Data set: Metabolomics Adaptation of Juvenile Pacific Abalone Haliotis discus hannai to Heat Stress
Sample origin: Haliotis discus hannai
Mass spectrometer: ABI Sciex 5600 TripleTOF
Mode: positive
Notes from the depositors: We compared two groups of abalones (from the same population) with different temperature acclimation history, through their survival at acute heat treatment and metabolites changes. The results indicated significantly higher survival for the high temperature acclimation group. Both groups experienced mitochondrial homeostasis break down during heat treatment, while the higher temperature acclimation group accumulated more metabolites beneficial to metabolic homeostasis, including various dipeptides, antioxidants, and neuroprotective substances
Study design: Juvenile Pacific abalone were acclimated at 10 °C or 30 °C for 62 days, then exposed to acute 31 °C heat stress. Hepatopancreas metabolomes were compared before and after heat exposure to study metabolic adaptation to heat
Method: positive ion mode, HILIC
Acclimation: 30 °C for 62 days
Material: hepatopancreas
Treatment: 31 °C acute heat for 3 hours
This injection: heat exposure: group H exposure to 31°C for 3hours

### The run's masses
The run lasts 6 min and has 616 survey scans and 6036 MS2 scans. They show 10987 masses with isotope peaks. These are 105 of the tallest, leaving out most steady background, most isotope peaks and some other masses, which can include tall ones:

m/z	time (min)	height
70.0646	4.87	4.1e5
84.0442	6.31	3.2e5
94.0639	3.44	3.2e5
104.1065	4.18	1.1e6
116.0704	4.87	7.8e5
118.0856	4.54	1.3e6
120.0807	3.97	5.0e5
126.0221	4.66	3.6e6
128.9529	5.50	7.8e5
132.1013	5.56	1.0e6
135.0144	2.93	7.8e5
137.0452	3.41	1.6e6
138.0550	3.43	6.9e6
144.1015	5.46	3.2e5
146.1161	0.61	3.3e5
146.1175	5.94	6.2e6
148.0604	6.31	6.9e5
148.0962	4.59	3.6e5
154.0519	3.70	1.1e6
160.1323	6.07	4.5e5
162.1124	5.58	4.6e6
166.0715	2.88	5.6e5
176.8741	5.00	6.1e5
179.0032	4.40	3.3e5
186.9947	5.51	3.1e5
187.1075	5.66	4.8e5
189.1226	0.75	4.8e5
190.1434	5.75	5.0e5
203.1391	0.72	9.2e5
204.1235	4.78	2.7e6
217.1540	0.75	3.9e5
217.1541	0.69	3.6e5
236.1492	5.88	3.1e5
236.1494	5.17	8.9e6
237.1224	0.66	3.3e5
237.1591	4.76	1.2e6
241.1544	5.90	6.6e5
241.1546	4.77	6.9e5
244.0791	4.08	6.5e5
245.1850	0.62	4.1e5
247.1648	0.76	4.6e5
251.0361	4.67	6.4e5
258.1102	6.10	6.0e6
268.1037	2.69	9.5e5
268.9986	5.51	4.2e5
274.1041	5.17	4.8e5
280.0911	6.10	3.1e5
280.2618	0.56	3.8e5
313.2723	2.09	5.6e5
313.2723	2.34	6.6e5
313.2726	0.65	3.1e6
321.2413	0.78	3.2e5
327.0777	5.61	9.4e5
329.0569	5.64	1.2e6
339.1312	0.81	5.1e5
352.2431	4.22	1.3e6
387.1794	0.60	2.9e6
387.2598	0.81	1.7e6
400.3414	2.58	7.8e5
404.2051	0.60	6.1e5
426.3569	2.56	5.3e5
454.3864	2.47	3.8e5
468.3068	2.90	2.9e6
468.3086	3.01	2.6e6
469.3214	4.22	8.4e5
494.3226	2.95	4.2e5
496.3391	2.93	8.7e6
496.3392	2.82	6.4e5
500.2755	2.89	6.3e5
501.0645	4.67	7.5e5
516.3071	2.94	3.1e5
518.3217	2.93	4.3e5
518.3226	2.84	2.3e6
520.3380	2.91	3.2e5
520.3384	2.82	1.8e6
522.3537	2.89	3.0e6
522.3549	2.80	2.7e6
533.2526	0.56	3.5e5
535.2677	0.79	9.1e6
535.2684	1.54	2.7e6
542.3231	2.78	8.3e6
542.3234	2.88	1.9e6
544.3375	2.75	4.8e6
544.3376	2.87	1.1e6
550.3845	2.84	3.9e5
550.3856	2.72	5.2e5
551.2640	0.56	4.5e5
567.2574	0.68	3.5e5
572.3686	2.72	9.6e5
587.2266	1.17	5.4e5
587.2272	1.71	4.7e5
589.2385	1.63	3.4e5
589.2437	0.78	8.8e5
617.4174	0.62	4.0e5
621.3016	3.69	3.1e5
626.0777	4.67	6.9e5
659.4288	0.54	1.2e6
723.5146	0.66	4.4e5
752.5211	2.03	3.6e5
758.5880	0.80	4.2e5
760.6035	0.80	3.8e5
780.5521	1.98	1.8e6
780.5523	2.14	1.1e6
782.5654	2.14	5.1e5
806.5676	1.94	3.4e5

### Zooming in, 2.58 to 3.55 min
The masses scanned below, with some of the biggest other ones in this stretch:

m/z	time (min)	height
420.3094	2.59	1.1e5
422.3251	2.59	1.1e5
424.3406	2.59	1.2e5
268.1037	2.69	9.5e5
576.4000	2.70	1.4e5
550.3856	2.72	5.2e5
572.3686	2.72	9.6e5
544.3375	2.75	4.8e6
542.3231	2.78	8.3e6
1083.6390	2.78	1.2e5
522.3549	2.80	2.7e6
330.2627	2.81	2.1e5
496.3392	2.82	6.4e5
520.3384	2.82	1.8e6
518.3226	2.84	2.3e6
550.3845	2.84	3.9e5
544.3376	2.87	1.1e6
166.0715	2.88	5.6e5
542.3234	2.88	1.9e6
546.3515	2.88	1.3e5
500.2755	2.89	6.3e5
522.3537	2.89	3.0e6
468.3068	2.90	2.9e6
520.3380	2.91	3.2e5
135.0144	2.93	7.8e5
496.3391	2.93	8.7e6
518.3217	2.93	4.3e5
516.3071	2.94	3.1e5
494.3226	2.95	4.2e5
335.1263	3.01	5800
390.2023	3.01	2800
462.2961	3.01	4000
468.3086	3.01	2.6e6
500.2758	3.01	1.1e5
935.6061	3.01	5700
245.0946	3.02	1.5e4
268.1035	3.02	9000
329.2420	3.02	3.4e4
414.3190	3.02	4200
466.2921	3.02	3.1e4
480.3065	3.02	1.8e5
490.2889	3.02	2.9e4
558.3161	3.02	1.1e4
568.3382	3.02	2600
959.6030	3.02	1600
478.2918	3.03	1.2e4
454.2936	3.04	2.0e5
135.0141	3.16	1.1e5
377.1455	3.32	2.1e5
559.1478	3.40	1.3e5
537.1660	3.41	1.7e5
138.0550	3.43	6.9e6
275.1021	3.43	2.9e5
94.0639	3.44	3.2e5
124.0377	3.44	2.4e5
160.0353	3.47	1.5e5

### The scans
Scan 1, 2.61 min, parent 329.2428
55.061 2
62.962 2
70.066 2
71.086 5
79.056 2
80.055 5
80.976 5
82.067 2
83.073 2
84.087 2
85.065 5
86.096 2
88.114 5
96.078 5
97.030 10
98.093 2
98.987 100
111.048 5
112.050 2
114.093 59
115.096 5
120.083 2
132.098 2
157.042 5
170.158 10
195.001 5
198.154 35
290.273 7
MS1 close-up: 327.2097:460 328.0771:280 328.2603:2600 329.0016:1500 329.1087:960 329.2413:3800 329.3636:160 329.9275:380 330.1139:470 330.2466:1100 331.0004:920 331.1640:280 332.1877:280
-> Best ion formula, uncertain: C17H33N2O4+. This spectrum alone may not be enough to confirm it. Much of the strong signal is not assigned to this ion.

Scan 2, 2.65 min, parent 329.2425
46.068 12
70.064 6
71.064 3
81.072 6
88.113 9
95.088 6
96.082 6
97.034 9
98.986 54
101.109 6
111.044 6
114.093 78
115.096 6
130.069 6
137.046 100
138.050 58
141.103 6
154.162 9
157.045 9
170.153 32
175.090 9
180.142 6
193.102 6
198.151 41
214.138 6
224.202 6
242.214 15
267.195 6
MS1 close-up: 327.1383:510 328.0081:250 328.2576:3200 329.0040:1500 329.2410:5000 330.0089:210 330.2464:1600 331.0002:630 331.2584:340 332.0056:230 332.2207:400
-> Best ion formula, uncertain: C17H33N2O4+. This spectrum alone may not be enough to confirm it.

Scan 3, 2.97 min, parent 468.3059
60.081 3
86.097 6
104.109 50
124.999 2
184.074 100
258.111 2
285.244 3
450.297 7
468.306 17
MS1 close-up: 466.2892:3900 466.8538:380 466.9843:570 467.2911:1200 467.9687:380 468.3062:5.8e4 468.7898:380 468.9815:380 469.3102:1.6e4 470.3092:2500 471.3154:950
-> LPC 14:0, C22H46NO7P, [M+H]+; lysophosphatidylcholine by its class-specific fragments.
Peaks:
- 450.297 C22H45NO6P+ (loss of H2O)
- 184.074 C5H15NO4P+
- 104.109 C5H14NO+
- 86.097 C5H12N+

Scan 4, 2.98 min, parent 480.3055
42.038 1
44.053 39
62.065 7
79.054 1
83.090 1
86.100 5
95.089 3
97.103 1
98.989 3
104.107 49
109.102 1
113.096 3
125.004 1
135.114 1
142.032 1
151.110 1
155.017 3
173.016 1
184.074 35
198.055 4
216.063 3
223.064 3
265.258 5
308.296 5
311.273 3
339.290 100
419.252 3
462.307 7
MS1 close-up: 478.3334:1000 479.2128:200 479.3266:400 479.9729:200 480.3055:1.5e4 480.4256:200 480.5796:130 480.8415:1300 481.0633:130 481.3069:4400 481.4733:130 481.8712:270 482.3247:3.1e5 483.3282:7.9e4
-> The ion is C23H47NO7P+. Class: Glycerophospholipids.
Peaks:
- 339.290 C21H39O3+
- 308.296 C20H38NO+
- 184.074 C5H15NO4P+
- 104.107 C5H14NO+

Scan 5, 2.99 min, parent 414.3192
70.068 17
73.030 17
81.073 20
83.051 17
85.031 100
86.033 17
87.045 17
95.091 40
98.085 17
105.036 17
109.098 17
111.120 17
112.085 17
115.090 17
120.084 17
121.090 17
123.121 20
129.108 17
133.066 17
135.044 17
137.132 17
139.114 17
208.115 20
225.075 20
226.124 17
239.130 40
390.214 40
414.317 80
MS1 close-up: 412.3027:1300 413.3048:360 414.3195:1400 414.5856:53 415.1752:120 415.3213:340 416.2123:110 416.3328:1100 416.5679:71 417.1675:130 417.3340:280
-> By mass alone: 139.114 C9H15O+, 87.045 C4H7O2+, 73.030 C3H5O2+.

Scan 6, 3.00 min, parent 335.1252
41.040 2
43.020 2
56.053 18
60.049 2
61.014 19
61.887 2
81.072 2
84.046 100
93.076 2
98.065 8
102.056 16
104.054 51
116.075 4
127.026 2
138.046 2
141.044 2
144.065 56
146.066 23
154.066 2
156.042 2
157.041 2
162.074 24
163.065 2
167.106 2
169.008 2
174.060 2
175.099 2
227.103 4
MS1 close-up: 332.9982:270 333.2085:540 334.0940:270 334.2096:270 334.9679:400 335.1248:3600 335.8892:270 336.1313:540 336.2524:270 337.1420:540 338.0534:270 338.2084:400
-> Likely formula C13H22N2O6S ([M+H]+, ion C13H23N2O6S+). Class: Carboxylic acids and derivatives.
Structure candidates for C13H22N2O6S [M+H]+, most likely first:
- COC(=O)C(CCC(=O)O)NC(=O)C(CCSC)NC(C)=O (in silico) (0.20)
- other (0.80)
Peaks:
- 146.066 C6H12NOS+
- 144.065 C6H10NO3+
- 104.054 C4H10NS+
- 102.056 C4H8NO2+
- 84.046 C4H6NO+

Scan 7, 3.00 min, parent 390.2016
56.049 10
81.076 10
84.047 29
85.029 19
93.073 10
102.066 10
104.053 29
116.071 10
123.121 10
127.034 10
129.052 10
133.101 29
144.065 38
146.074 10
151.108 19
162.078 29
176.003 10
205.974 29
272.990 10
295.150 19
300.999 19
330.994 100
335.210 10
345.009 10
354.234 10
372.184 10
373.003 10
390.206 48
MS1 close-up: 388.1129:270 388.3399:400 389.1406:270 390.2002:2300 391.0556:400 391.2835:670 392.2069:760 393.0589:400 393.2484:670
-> By mass alone: 116.071 C5H10NO2+, 102.066 C3H8N3O+, 56.049 C3H6N+.

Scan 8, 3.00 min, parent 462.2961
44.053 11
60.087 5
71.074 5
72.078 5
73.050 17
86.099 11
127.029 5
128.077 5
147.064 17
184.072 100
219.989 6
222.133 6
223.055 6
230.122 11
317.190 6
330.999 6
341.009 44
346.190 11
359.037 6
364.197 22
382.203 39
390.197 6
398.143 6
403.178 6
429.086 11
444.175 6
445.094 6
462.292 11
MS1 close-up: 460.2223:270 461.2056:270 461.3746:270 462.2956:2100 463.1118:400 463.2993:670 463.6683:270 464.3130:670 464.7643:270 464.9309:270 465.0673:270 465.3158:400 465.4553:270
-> The ion is C23H45NO6P+. This ion alone may not settle the call.

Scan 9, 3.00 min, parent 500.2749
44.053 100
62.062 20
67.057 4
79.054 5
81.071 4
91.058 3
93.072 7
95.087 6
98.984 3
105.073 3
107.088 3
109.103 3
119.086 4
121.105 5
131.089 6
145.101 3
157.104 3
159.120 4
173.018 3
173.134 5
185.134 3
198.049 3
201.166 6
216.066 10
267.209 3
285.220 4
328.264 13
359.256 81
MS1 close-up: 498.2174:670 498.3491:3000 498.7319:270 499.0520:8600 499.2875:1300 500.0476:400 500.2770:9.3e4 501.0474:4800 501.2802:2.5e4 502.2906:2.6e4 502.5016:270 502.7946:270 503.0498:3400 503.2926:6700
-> Best ion formula, uncertain: C25H43NO7P+. Much of the strong signal is not assigned to this ion.

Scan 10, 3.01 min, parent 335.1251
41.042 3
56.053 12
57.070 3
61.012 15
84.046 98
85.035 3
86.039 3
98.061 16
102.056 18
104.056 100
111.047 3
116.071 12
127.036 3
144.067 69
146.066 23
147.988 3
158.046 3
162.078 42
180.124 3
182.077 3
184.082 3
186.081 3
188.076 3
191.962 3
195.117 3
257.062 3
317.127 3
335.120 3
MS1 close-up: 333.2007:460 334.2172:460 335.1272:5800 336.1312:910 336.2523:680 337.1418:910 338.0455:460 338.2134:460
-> Likely formula C13H22N2O6S ([M+H]+, ion C13H23N2O6S+). Class: Carboxylic acids and derivatives.
Structure candidates for C13H22N2O6S [M+H]+, most likely first:
- COC(=O)C(CCC(=O)O)NC(=O)C(CCSC)NC(C)=O (in silico) (0.20)
- other (0.80)
Peaks:
- 162.078 C6H12NO4+
- 146.066 C6H12NOS+
- 144.067 C6H10NO3+
- 116.071 C5H10NO2+
- 102.056 C4H8NO2+
- 98.061 C5H8NO+
- 84.046 C4H6NO+
- 61.012 C2H5S+

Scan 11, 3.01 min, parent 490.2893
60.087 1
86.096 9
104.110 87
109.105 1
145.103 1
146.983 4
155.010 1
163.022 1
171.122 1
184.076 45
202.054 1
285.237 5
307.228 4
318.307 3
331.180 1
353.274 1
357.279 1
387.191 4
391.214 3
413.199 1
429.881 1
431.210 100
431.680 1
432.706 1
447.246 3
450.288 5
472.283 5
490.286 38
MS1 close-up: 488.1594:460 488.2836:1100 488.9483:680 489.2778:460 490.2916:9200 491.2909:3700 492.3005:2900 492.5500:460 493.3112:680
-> Comes out with scan 3, and together they fit one molecule, C22H46NO7P, as [M+H]+ there and [M+Na]+ here. That would make the ion C22H46NNaO7P+.

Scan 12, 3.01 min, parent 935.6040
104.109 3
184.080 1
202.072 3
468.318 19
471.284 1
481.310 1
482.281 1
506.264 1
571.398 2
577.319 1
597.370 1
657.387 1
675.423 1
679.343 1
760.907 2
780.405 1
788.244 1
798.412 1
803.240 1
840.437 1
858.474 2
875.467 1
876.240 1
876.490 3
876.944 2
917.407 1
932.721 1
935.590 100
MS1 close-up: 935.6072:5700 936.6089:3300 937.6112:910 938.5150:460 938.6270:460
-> Appears at about the same time as scan 3, and the two masses fit one molecule, C22H46NO7P, as [M+H]+ there and [2M+H]+ here. Probably LPC 14:0, C22H46NO7P, as [2M+H]+. This ion alone may not settle the call.
Peaks:
- 679.343 C27H57N2O13P2+
- 202.072 C8H12NO5+
- 104.109 C5H14NO+

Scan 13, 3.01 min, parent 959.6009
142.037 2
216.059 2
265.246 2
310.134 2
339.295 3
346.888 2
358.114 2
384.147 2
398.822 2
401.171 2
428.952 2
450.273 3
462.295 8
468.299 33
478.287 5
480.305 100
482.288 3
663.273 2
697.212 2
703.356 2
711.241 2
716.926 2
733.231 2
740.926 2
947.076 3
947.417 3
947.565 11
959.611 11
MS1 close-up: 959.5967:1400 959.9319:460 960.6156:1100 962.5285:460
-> A weak lead: LPE 18:1, C23H46NO7P, [2M+H]+. This ion alone may not settle the call.

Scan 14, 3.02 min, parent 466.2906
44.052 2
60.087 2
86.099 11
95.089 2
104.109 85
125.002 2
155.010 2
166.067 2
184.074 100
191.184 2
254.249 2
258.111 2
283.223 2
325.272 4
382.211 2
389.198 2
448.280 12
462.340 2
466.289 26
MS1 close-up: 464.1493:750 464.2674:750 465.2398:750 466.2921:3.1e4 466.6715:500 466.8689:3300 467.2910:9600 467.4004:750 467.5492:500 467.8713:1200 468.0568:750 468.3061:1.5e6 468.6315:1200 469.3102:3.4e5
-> lysophosphatidylcholine; LPC 14:1; C22H44NO7P; [M+H]+.
Peaks:
- 184.074 C5H15NO4P+
- 104.109 C5H14NO+
- 86.099 C5H12N+

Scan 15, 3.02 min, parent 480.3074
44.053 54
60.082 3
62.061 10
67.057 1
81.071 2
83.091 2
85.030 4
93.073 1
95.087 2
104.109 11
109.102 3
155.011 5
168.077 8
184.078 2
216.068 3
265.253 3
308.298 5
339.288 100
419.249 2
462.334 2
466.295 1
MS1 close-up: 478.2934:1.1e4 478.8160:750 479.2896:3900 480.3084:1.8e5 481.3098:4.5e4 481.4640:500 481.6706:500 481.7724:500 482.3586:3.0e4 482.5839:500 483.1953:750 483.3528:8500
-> Comes out with scan 13, and the two masses fit one molecule, C23H46NO7P, as [2M+H]+ there and [M+H]+ here. So this ion is probably C23H47NO7P+.

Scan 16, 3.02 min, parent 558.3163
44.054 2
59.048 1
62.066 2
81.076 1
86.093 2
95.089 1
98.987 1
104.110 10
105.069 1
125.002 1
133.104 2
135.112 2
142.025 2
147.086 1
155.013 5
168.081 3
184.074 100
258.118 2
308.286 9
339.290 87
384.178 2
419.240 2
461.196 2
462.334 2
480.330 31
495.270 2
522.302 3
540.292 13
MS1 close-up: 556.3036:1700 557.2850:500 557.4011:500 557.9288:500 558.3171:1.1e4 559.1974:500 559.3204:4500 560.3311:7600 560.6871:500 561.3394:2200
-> Best ion formula, uncertain: C26H50NNaO8P+. Class: Glycerophospholipids. This ion alone may not settle the call.

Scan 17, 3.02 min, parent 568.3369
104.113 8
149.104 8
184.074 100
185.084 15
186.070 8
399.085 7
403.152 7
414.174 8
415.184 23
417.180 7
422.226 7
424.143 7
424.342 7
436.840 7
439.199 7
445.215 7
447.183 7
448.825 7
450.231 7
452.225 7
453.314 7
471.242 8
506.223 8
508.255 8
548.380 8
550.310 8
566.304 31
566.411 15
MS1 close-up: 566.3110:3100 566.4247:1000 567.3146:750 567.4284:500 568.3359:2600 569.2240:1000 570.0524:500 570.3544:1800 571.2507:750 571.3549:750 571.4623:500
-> A weak lead: LPC 22:6, C30H50NO7P, [M+H]+.
Peaks:
- 453.314 C26H46O4P+
- 452.225 C23H35NO6P+
- 424.342 C25H46NO4+
- 414.174 C19H29NO7P+
- 185.084 C9H13O4+
- 184.074 C5H15NO4P+

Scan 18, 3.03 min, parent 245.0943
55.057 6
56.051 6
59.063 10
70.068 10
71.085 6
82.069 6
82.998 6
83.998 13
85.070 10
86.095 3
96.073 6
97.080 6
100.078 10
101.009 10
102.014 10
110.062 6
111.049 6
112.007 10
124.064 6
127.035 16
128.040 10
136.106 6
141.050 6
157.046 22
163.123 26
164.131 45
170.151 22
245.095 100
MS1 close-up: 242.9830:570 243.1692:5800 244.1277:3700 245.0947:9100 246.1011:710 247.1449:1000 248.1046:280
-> By mass alone: 71.085 C5H11+, 56.051 C3H6N+.

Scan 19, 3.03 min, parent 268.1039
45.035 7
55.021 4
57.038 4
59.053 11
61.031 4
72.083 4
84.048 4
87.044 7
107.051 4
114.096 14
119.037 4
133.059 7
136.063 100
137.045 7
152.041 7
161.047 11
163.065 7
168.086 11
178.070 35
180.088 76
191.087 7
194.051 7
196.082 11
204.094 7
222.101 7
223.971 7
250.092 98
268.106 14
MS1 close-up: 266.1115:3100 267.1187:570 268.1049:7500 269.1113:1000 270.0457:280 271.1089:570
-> Mass differences fit C5H8O4 to 136.063. By mass alone: 87.044 C4H7O2+.

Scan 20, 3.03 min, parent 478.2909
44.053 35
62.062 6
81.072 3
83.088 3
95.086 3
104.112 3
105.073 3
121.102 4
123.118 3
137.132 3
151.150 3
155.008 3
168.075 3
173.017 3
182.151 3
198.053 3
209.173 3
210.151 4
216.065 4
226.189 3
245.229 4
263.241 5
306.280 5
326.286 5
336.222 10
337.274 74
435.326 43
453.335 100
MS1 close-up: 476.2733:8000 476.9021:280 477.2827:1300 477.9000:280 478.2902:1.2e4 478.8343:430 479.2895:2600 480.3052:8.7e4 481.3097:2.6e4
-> lysophosphatidylethanolamine; LPE 18:2; C23H44NO7P; [M+H]+.
Peaks:
- 337.274 C21H37O3+
- 306.280 C20H36NO+
- 263.241 C18H31O+

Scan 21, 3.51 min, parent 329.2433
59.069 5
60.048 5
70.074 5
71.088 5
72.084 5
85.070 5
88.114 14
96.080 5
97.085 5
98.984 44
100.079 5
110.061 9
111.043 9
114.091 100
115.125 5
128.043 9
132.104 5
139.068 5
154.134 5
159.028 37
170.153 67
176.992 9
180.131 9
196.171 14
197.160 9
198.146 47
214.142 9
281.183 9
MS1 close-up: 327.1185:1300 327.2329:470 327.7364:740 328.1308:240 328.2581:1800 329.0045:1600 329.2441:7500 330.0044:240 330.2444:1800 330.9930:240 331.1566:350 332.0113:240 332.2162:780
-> The ion is C17H33N2O4+. A better scan would help confirm this.

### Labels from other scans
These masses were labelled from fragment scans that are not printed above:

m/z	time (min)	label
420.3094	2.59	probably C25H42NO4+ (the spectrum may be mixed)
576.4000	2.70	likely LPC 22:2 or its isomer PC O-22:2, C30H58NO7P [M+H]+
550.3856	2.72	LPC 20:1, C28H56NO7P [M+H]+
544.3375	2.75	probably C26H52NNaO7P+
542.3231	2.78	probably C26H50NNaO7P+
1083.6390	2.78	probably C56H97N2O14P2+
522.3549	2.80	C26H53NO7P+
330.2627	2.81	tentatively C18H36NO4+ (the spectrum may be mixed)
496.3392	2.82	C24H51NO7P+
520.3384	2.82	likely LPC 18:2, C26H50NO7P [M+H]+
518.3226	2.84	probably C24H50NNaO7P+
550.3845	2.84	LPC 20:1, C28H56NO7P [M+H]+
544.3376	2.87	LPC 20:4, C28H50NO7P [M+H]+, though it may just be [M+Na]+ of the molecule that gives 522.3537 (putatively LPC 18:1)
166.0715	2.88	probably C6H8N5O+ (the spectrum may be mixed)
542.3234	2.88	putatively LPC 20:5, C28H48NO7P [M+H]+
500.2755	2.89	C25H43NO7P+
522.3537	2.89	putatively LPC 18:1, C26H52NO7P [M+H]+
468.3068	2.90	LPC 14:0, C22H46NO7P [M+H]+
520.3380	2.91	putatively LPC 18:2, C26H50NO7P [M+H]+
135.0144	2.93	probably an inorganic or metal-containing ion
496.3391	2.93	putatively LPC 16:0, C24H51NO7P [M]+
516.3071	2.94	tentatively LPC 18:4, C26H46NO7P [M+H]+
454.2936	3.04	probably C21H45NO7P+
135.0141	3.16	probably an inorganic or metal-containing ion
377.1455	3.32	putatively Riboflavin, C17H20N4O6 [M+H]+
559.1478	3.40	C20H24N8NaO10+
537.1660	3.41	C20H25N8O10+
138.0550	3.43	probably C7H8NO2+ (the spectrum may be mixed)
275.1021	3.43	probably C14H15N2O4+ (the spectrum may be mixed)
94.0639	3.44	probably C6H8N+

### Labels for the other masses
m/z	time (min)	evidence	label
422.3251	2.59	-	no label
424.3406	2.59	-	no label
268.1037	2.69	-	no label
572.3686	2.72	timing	probably [M+Na]+ of the molecule that gives 550.3856 (LPC 20:1)
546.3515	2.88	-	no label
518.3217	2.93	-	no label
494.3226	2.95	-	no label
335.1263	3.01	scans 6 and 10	probably C13H22N2O6S [M+H]+
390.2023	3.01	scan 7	no label
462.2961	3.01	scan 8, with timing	probably [M+H-H2O]+ of the molecule that gives 959.6030 (tentatively LPE 18:1)
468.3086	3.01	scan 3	LPC 14:0, C22H46NO7P [M+H]+
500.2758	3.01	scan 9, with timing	tentatively C25H43NO7P+ (the spectrum may be mixed), though it may just be [M+Na]+ of the molecule that gives 478.2918 (LPE 18:2)
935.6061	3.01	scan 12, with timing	probably [2M+H]+ of the molecule that gives 468.3086 (LPC 14:0)
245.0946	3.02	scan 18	no label
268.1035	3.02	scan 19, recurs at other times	no label (perhaps background, or a peak's tail)
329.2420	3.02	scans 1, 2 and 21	tentatively C17H33N2O4+ (the spectrum may be mixed)
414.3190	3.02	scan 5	no label
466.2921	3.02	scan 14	LPC 14:1, C22H44NO7P [M+H]+
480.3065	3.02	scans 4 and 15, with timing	probably [M+H]+ of the molecule that gives 959.6030 (tentatively LPE 18:1)
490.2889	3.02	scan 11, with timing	probably [M+Na]+ of the molecule that gives 468.3086 (LPC 14:0)
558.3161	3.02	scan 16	tentatively C26H50NNaO8P+
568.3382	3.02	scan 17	tentatively LPC 22:6, C30H50NO7P [M+H]+
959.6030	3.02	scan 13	tentatively LPE 18:1, C23H46NO7P [2M+H]+
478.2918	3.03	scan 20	LPE 18:2, C23H44NO7P [M+H]+
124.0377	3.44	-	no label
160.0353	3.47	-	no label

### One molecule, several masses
- At 2.72 min, 2 masses probably come from one molecule, LPC 20:1 (C28H56NO7P): 550.3856 [M+H]+ and 572.3686 [M+Na]+.
- At 3.01 min, 3 masses probably come from one molecule, LPC 14:0 (C22H46NO7P): 468.3086 [M+H]+, 490.2889 [M+Na]+ and 935.6061 [2M+H]+.
- At 3.02 min, 3 masses probably come from one molecule, tentatively LPE 18:1 (C23H46NO7P): 959.6030 [2M+H]+, 480.3065 [M+H]+ and 462.2961 [M+H-H2O]+.